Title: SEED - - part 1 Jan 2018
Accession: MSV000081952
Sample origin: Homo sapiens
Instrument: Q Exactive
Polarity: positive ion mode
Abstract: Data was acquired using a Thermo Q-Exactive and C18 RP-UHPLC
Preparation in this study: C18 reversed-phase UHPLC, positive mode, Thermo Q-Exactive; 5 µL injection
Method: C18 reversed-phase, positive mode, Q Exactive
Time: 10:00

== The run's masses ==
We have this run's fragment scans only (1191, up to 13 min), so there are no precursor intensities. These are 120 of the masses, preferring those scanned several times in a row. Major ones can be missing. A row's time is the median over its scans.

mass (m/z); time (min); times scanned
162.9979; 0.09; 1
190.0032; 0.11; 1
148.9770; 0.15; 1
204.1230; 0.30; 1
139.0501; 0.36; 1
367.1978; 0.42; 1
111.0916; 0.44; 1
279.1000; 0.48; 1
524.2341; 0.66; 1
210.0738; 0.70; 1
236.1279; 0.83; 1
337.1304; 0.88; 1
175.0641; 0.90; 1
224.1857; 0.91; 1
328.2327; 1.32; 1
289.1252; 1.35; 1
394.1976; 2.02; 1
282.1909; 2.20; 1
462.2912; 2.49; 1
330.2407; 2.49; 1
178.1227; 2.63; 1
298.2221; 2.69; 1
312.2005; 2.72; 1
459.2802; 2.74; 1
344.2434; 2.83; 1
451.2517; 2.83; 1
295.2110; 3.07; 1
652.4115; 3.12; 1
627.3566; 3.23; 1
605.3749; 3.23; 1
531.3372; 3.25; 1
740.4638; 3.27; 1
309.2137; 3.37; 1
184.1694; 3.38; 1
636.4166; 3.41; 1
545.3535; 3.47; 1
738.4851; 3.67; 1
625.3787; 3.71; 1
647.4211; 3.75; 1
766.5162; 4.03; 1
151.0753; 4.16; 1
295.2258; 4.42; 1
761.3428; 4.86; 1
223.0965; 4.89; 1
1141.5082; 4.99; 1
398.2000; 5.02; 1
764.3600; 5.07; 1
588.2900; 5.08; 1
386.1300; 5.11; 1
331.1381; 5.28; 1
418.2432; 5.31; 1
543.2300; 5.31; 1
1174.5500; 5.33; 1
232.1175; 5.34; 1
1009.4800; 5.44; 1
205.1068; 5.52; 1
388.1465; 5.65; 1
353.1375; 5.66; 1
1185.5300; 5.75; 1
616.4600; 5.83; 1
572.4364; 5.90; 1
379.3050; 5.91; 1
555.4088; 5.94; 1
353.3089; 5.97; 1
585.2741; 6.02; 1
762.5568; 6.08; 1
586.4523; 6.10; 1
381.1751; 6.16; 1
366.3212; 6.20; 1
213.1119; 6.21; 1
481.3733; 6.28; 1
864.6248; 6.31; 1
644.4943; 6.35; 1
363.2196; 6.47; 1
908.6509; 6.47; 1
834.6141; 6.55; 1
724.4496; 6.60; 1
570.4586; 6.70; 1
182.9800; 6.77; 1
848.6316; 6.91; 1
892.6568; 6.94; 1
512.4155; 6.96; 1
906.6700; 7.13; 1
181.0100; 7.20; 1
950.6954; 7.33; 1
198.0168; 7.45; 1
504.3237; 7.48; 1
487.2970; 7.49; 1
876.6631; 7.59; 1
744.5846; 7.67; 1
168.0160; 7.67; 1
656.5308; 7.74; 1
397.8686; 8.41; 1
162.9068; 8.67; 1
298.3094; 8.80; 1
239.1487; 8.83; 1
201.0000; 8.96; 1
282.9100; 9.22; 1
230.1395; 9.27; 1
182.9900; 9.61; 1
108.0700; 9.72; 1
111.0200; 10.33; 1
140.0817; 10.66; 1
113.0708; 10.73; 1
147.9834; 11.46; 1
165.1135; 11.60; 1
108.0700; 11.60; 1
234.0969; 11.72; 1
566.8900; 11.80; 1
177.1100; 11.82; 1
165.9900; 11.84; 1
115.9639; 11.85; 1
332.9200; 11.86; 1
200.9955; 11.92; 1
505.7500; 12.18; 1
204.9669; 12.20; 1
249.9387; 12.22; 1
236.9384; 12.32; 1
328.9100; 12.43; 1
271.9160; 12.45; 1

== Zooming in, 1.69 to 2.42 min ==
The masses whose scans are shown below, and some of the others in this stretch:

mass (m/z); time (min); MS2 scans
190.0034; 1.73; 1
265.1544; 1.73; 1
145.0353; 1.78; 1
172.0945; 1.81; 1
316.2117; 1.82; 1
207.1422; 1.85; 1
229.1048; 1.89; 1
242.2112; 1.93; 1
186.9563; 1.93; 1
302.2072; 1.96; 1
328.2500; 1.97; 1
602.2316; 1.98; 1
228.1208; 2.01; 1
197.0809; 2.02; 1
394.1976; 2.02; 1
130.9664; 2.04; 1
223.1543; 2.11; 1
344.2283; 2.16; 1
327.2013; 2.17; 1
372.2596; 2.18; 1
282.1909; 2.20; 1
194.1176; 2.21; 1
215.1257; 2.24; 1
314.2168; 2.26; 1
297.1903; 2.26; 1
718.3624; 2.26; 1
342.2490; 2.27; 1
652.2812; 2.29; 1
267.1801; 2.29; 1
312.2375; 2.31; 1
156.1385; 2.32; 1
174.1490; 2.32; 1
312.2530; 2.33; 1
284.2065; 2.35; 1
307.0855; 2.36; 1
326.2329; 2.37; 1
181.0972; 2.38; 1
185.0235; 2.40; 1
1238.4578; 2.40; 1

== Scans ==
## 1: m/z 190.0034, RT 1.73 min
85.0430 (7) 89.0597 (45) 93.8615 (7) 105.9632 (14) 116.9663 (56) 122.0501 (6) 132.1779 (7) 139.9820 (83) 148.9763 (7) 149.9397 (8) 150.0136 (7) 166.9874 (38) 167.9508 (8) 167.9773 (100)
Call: Likely inorganic or metal-containing ion. Confidence 0.80.

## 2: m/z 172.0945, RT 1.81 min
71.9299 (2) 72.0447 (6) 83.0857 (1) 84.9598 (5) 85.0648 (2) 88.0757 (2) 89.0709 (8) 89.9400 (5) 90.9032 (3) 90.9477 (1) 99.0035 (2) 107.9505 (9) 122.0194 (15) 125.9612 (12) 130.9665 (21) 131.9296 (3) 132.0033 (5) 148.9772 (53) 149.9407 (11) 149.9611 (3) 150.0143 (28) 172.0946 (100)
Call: No confident formula. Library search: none.

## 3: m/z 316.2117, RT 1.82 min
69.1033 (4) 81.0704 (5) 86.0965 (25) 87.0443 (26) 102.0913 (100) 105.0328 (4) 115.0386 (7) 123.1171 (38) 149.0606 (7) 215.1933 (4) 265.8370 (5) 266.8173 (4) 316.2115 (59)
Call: C16H30NO5+; most likely C16H29NO5 as [M+H]+. No structure assigned. Confidence 0.92. Likely class: Fatty Acyls.
Candidates for C16H29NO5 [M+H]+, with the chance of each:
- COC(=O)CCC(=O)OCCN1C(C)(C)CC(O)CC1(C)C, p=10%
- CC1(C)CC(OC(=O)CCCC(=O)O)CC(C)(C)N1CCO (in silico), p=4%
- COC(=O)CCC(=O)OC1CC(C)(C)N(CCO)C(C)(C)C1 (in silico), p=4%
- something else, p=82%
Assigned peaks:
- 316.2115 C16H30NO5+ precursor
- 149.0606 C9H9O2+
- 123.1171 C9H15+
- 115.0386 C5H7O3+
- 102.0913 C5H12NO+
- 87.0443 C4H7O2+
- 86.0965 C5H12N+
- 81.0704 C6H9+

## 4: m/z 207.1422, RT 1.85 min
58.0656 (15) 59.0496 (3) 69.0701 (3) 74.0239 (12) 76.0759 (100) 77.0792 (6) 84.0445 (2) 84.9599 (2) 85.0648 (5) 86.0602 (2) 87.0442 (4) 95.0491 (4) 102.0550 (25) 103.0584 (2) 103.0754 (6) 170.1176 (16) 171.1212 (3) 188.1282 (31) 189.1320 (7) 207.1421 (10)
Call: [M+H]+ of C9H19NO4, probably Dexpanthenol, CC(C)(CO)C(O)C(=O)NCCCO. Confidence 0.79. Likely class: Fatty Acyls. What was isolated is the M+1 isotope of that ion.

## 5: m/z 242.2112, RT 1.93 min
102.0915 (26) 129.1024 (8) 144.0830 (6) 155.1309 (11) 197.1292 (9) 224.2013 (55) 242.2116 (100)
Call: Ion formula C14H28NO2+; adduct and structure open. Confidence 0.97.
Assigned peaks:
- 242.2116 C14H28NO2+ precursor
- 224.2013 C14H26NO+ (H2O lost)
- 102.0915 C5H12NO+

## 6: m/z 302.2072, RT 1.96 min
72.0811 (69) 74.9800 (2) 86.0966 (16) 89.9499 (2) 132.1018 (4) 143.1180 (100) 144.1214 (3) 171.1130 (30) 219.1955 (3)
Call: C14H28N3O4+; most likely C14H27N3O4 as [M+H]+. No structure assigned. Confidence 0.99.
Candidates for C14H27N3O4 [M+H]+, with the chance of each:
- Ala-Val-Ile, CCC(C)C(NC(=O)C(NC(=O)C(C)N)C(C)C)C(=O)O, p=18%
- Ala-Val-Leu, CC(C)CC(NC(=O)C(NC(=O)C(C)N)C(C)C)C(=O)O, p=12%
- something else, p=70%
Assigned peaks:
- 171.1130 C8H15N2O2+
- 143.1180 C7H15N2O+
- 86.0966 C5H12N+
- 72.0811 C4H10N+

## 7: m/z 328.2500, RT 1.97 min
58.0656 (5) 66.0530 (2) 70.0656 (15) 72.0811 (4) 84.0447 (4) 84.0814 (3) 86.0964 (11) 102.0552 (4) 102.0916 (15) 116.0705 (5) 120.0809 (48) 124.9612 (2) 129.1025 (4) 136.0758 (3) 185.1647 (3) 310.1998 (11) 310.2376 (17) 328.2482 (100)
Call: Low-mass fragments fit 120.0809 C8H10N+, 116.0705 C5H10NO2+, 102.0916 C5H12NO+, 102.0552 C4H8NO2+, 86.0964 C5H12N+, 84.0814 C5H10N+, 84.0447 C4H6NO+, 72.0811 C4H10N+, 70.0656 C4H8N+, 58.0656 C3H8N+. No confident formula. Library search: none.

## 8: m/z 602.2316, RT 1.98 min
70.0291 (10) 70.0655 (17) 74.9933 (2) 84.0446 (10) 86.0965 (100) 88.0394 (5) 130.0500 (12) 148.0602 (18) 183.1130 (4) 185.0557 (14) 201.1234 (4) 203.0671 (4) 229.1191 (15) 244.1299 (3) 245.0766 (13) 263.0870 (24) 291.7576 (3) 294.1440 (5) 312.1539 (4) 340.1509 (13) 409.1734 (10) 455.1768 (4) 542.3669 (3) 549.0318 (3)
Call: C24H36N5O13+; most likely C24H35N5O13 as [M+H]+. No structure assigned. Confidence 0.97. Likely class: Polypeptides.
Assigned peaks:
- 340.1509 C15H22N3O6+
- 294.1440 C14H20N3O4+
- 245.0766 C9H13N2O6+
- 229.1191 C10H17N2O4+
- 185.0557 C7H9N2O4+
- 148.0602 C5H10NO4+
- 130.0500 C5H8NO3+
- 88.0394 C3H6NO2+
- 86.0965 C5H12N+
- 84.0446 C4H6NO+
- 70.0655 C4H8N+
- 70.0291 C3H4NO+

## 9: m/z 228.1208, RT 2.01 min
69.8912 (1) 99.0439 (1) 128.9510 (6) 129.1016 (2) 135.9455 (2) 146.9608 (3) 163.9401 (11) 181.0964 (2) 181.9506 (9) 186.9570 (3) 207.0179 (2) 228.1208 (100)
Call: Likely inorganic or metal-containing ion. Confidence 0.80.

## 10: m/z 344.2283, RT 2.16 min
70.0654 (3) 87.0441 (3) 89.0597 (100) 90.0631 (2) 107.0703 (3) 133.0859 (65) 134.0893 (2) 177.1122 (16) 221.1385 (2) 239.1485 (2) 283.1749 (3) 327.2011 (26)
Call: C14H30O8, seen as [M+NH4]+; assigned to heptaethylene glycol, OCCOCCOCCOCCOCCOCCOCCO. Confidence 0.96. Likely class: Organooxygen compounds.
Candidates for C14H30O8 [M+NH4]+, with the chance of each:
- heptaethylene glycol, OCCOCCOCCOCCOCCOCCOCCO, p=96%
- something else, p=4%
Assigned peaks:
- 327.2011 C14H31O8+ (NH3 lost)
- 177.1122 C8H17O4+
- 133.0859 C6H13O3+
- 89.0597 C4H9O2+

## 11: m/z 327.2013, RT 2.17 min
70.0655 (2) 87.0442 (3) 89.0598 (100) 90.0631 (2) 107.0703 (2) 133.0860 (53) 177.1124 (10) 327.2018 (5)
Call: Appears at about the same time as scan 10, and the two masses fit one molecule, C14H30O8, as [M+NH4]+ there and [M+H]+ here. C14H30O8, seen as [M+H]+; assigned to heptaethylene glycol, OCCOCCOCCOCCOCCOCCOCCO. Confidence 0.98. Likely class: Organooxygen compounds.
Candidates for C14H30O8 [M+H]+, with the chance of each:
- heptaethylene glycol, OCCOCCOCCOCCOCCOCCOCCO, p=98%
- something else, p=2%
Assigned peaks:
- 327.2018 C14H31O8+ precursor
- 177.1124 C8H17O4+
- 133.0860 C6H13O3+
- 89.0598 C4H9O2+

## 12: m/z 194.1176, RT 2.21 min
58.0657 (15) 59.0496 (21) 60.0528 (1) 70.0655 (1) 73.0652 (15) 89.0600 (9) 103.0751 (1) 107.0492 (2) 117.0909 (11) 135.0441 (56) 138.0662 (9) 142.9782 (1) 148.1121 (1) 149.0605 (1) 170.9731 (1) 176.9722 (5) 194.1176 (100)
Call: Ion formula C11H16NO2+; adduct and structure open. Confidence 0.97.
Candidates, with the chance of each:
- 2-phenyl-2-(propylamino)acetic acid, CCCNC(C(=O)O)c1ccccc1 as [M+H]+, p=16%
- 2-phenyl-2-(trimethylazaniumyl)acetate, C[N+](C)(C)C(C(=O)[O-])c1ccccc1 as [M]+, p=4%
- something else, p=80%
Assigned peaks:
- 194.1176 C11H16NO2+ precursor
- 135.0441 C8H7O2+ (C3H9N lost)
- 117.0909 C6H13O2+ (C5H3N lost)
- 73.0652 C4H9O+
- 59.0496 C3H7O+
- 58.0657 C3H8N+

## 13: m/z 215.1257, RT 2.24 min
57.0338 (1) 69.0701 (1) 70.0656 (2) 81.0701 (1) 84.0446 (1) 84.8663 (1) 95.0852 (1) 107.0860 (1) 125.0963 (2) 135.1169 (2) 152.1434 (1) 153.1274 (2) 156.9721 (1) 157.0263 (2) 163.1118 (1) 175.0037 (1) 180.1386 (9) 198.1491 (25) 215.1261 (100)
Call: Ion formula C9H20NaO4+; adduct and structure open. This ion alone may not settle the call.

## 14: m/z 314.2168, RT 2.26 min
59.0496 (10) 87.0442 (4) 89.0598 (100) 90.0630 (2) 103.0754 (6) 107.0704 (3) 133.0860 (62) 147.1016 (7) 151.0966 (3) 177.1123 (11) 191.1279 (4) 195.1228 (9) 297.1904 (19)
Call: C13H32NO7+; most likely C13H28O7 as [M+NH4]+. No structure assigned. Confidence 1.00. Likely class: Organooxygen compounds.
Assigned peaks:
- 297.1904 C13H29O7+ (NH3 lost)
- 195.1228 C8H19O5+
- 147.1016 C7H15O3+
- 133.0860 C6H13O3+
- 103.0754 C5H11O2+
- 89.0598 C4H9O2+
- 87.0442 C4H7O2+
- 59.0496 C3H7O+

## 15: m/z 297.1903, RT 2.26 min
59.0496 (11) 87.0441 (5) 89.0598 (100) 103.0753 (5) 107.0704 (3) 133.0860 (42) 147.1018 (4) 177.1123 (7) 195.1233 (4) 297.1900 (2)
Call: Elutes with scan 14, and together they fit one molecule, C13H28O7, as [M+NH4]+ there and [M+H]+ here. The ion is then C13H29O7+.
Assigned peaks:
- 297.1900 C13H29O7+ precursor
- 195.1233 C8H19O5+
- 177.1123 C8H17O4+
- 147.1018 C7H15O3+
- 133.0860 C6H13O3+
- 107.0704 C4H11O3+
- 103.0753 C5H11O2+
- 89.0598 C4H9O2+
- 87.0441 C4H7O2+
- 59.0496 C3H7O+

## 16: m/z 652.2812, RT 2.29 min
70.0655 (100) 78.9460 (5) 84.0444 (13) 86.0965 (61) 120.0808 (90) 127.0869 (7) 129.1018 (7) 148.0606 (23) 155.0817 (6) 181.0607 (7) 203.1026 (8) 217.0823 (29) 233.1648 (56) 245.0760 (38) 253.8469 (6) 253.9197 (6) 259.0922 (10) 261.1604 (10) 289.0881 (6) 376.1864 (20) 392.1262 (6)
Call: C29H42N5O12+; most likely C29H41N5O12 as [M+H]+. No structure assigned. Confidence 0.98. Likely class: Polypeptides.
Candidates for C29H41N5O12 [M+H]+, with the chance of each:
- CCC(C)C(NC(=O)C(N)Cc1ccccc1)C(=O)NC(CC(=O)O)C(=O)NC(CCC(=O)O)C(=O)NC(CCC(=O)O)C(=O)O (in silico), p=15%
- CC(C)CC(NC(=O)C(N)Cc1ccccc1)C(=O)NC(CC(=O)O)C(=O)NC(CCC(=O)O)C(=O)NC(CCC(=O)O)C(=O)O (in silico), p=6%
- something else, p=79%
Assigned peaks:
- 392.1262 C9H22N5O12+
- 376.1864 C19H26N3O5+
- 289.0881 C7H17N2O10+
- 261.1604 C15H21N2O2+
- 259.0922 C10H15N2O6+
- 245.0760 C9H13N2O6+
- 233.1648 C14H21N2O+
- 217.0823 C8H13N2O5+
- 203.1026 C8H15N2O4+
- 181.0607 C8H9N2O3+
- 155.0817 C7H11N2O2+
- 148.0606 C5H10NO4+
- 129.1018 C6H13N2O+
- 127.0869 C6H11N2O+
- 120.0808 C8H10N+
- 86.0965 C5H12N+
- 84.0444 C4H6NO+
- 70.0655 C4H8N+

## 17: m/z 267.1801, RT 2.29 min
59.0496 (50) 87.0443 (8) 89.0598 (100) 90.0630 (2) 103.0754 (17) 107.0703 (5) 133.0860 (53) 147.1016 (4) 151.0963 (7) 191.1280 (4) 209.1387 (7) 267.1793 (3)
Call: Ion formula C12H27O6+; adduct and structure open. Confidence 1.00. Likely class: Organooxygen compounds.
Assigned peaks:
- 267.1793 C12H27O6+ precursor
- 209.1387 C9H21O5+ (C3H6O lost)
- 151.0963 C6H15O4+
- 147.1016 C7H15O3+
- 133.0860 C6H13O3+
- 107.0703 C4H11O3+
- 103.0754 C5H11O2+
- 89.0598 C4H9O2+
- 87.0443 C4H7O2+
- 59.0496 C3H7O+

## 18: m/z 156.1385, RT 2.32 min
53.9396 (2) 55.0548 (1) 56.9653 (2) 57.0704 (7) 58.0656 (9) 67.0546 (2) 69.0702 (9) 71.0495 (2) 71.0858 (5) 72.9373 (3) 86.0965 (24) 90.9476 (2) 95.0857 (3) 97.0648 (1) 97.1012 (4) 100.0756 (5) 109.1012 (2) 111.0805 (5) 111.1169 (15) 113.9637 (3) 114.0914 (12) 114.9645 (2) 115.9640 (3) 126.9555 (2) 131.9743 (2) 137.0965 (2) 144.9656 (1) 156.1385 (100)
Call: Ion formula C9H18NO+; adduct and structure open. Confidence 0.95.
Assigned peaks:
- 156.1385 C9H18NO+ precursor
- 114.0914 C6H12NO+ (C3H6 lost)
- 111.1169 C8H15+ (CH3NO lost)
- 111.0805 C7H11O+ (C2H7N lost)
- 109.1012 C8H13+ (CH5NO lost)
- 100.0756 C5H10NO+ (C4H8 lost)
- 97.1012 C7H13+ (C2H5NO lost)
- 97.0648 C6H9O+ (C3H9N lost)
- 95.0857 C7H11+ (C2H7NO lost)
- 86.0965 C5H12N+ (C4H6O lost)
- 71.0858 C5H11+ (C4H7NO lost)
- 71.0495 C4H7O+ (C5H11N lost)
- 69.0702 C5H9+ (C4H9NO lost)
- 67.0546 C5H7+ (C4H11NO lost)
- 58.0656 C3H8N+ (C6H10O lost)
- 57.0704 C4H9+ (C5H9NO lost)

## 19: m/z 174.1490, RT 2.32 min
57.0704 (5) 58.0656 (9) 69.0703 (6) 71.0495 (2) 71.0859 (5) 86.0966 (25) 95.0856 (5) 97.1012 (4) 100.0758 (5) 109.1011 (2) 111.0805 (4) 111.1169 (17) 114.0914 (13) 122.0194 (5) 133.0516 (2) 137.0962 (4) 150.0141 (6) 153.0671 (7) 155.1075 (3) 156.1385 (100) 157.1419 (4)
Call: C9H20NO2+; most likely C9H19NO2 as [M+H]+. No structure assigned. Confidence 0.84.
Assigned peaks:
- 156.1385 C9H18NO+ (H2O lost)
- 114.0914 C6H12NO+ (C3H8O lost)
- 111.1169 C8H15+ (CH5NO2 lost)
- 111.0805 C7H11O+
- 100.0758 C5H10NO+ (C4H10O lost)
- 95.0856 C7H11+
- 86.0966 C5H12N+ (C4H8O2 lost)
- 71.0859 C5H11+
- 69.0703 C5H9+
- 58.0656 C3H8N+
- 57.0704 C4H9+

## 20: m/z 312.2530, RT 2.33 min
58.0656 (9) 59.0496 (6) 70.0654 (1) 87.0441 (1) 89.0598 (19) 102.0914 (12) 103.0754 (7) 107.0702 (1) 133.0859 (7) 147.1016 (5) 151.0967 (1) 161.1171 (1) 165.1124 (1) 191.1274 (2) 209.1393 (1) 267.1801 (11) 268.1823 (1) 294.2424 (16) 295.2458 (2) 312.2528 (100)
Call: Best ion formula, uncertain: C18H34NO3+. Confidence 0.88.
Assigned peaks:
- 312.2528 C18H34NO3+ precursor
- 294.2424 C18H32NO2+ (H2O lost)
- 147.1016 C7H15O3+
- 107.0702 C4H11O3+
- 103.0754 C5H11O2+
- 102.0914 C5H12NO+
- 87.0441 C4H7O2+
- 59.0496 C3H7O+
- 58.0656 C3H8N+

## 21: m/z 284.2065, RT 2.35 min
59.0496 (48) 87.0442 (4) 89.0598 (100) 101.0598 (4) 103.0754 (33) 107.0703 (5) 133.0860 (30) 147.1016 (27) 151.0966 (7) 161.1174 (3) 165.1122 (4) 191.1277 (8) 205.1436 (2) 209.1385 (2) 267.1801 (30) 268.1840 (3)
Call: C12H30NO6+; most likely C12H26O6 as [M+NH4]+. No structure assigned. Confidence 1.00. Likely class: Organooxygen compounds.
Candidates for C12H26O6 [M+NH4]+, with the chance of each:
- CC(CO)OCC(C)OCCOCCOCCO (in silico), p=5%
- CC(O)COC(C)COCCOCCOCCO (in silico), p=5%
- COCCOCCOCCOCCOC(C)CO, p=3%
- something else, p=87%
Assigned peaks:
- 267.1801 C12H27O6+ (NH3 lost)
- 191.1277 C9H19O4+
- 151.0966 C6H15O4+
- 147.1016 C7H15O3+
- 133.0860 C6H13O3+
- 107.0703 C4H11O3+
- 103.0754 C5H11O2+
- 89.0598 C4H9O2+
- 87.0442 C4H7O2+
- 59.0496 C3H7O+

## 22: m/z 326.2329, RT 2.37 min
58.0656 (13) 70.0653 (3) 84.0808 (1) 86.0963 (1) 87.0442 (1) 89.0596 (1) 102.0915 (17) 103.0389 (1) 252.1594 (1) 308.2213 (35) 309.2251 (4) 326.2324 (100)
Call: Best ion formula, uncertain: C18H32NO4+. Confidence 0.90.
Assigned peaks:
- 326.2324 C18H32NO4+ precursor
- 308.2213 C18H30NO3+ (H2O lost)
- 103.0389 C4H7O3+
- 102.0915 C5H12NO+
- 70.0653 C4H8N+
- 58.0656 C3H8N+

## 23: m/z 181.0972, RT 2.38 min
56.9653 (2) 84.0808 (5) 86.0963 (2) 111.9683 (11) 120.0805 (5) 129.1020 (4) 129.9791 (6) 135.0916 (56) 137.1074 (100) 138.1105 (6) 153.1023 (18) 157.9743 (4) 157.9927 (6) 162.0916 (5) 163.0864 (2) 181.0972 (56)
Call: Ion formula C9H13N2O2+; adduct and structure open. Confidence 1.00.
Assigned peaks:
- 181.0972 C9H13N2O2+ precursor
- 153.1023 C8H13N2O+ (CO lost)
- 137.1074 C8H13N2+ (CO2 lost)
- 135.0916 C8H11N2+ (CH2O2 lost)
- 120.0805 C8H10N+ (CH3NO2 lost)
- 84.0808 C5H10N+ (C4H3NO2 lost)

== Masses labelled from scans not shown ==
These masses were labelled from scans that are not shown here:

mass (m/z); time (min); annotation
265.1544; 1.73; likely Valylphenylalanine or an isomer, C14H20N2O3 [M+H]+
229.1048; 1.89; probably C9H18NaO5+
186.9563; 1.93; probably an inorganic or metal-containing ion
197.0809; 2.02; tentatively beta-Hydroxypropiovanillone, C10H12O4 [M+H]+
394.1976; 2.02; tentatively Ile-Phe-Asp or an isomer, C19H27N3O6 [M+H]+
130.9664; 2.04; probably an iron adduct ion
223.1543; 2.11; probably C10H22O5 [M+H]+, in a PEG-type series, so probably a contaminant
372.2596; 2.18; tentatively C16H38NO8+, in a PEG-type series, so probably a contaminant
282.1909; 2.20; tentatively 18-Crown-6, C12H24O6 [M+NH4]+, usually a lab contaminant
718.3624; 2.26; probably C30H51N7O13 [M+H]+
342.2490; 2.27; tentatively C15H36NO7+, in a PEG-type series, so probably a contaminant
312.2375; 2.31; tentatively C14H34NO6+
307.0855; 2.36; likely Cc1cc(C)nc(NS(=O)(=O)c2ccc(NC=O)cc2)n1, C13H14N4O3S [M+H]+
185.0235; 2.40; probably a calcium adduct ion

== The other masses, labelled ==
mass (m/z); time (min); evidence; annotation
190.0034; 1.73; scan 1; probably an inorganic or metal-containing ion
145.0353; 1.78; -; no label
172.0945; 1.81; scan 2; no label
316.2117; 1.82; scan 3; probably C16H29NO5 [M+H]+
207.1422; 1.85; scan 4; perhaps an isotope peak of C9H20NO4+
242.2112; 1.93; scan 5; C14H28NO2+
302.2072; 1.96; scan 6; probably C14H27N3O4 [M+H]+
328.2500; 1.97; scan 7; no label
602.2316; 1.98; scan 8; probably C24H35N5O13 [M+H]+
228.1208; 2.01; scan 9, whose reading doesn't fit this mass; no label
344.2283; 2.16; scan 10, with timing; probably [M+NH4]+ of the molecule that gives 327.2013 (heptaethylene glycol), usually a lab contaminant
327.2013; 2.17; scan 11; heptaethylene glycol, C14H30O8 [M+H]+, usually a lab contaminant
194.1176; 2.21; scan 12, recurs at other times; C11H16NO2+ (perhaps background, or a peak's tail)
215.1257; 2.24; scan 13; probably C9H20NaO4+
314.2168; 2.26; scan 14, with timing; probably [M+NH4]+ of the molecule that gives 297.1903 (C13H28O7)
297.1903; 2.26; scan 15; probably C13H28O7 [M+H]+
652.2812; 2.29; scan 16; probably C29H41N5O12 [M+H]+
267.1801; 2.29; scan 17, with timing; probably [M+H]+ of the molecule that gives 284.2065 (C12H26O6), in a PEG-type series, so probably a contaminant
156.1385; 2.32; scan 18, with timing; probably [M+H-H2O]+ of the molecule that gives 174.1490 (C9H19NO2)
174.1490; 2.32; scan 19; probably C9H19NO2 [M+H]+
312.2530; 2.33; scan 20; tentatively C18H34NO3+
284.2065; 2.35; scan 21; probably C12H26O6 [M+NH4]+, in a PEG-type series, so probably a contaminant
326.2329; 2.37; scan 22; tentatively C18H32NO4+
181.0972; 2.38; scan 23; C9H13N2O2+
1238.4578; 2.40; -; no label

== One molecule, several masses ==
- At 2.17 min, 2 masses probably come from one molecule, heptaethylene glycol (C14H30O8), usually a lab contaminant: 327.2013 [M+H]+ and 344.2283 [M+NH4]+.
- At 2.26 min, 2 masses probably come from one molecule, C13H28O7: 297.1903 [M+H]+ and 314.2168 [M+NH4]+.
- At 2.32 min, 2 masses probably come from one molecule, C9H19NO2: 174.1490 [M+H]+ and 156.1385 [M+H-H2O]+.
- At 2.35 min, 2 masses probably come from one molecule, C12H26O6, in a PEG-type series, so probably a contaminant: 284.2065 [M+NH4]+ and 267.1801 [M+H]+.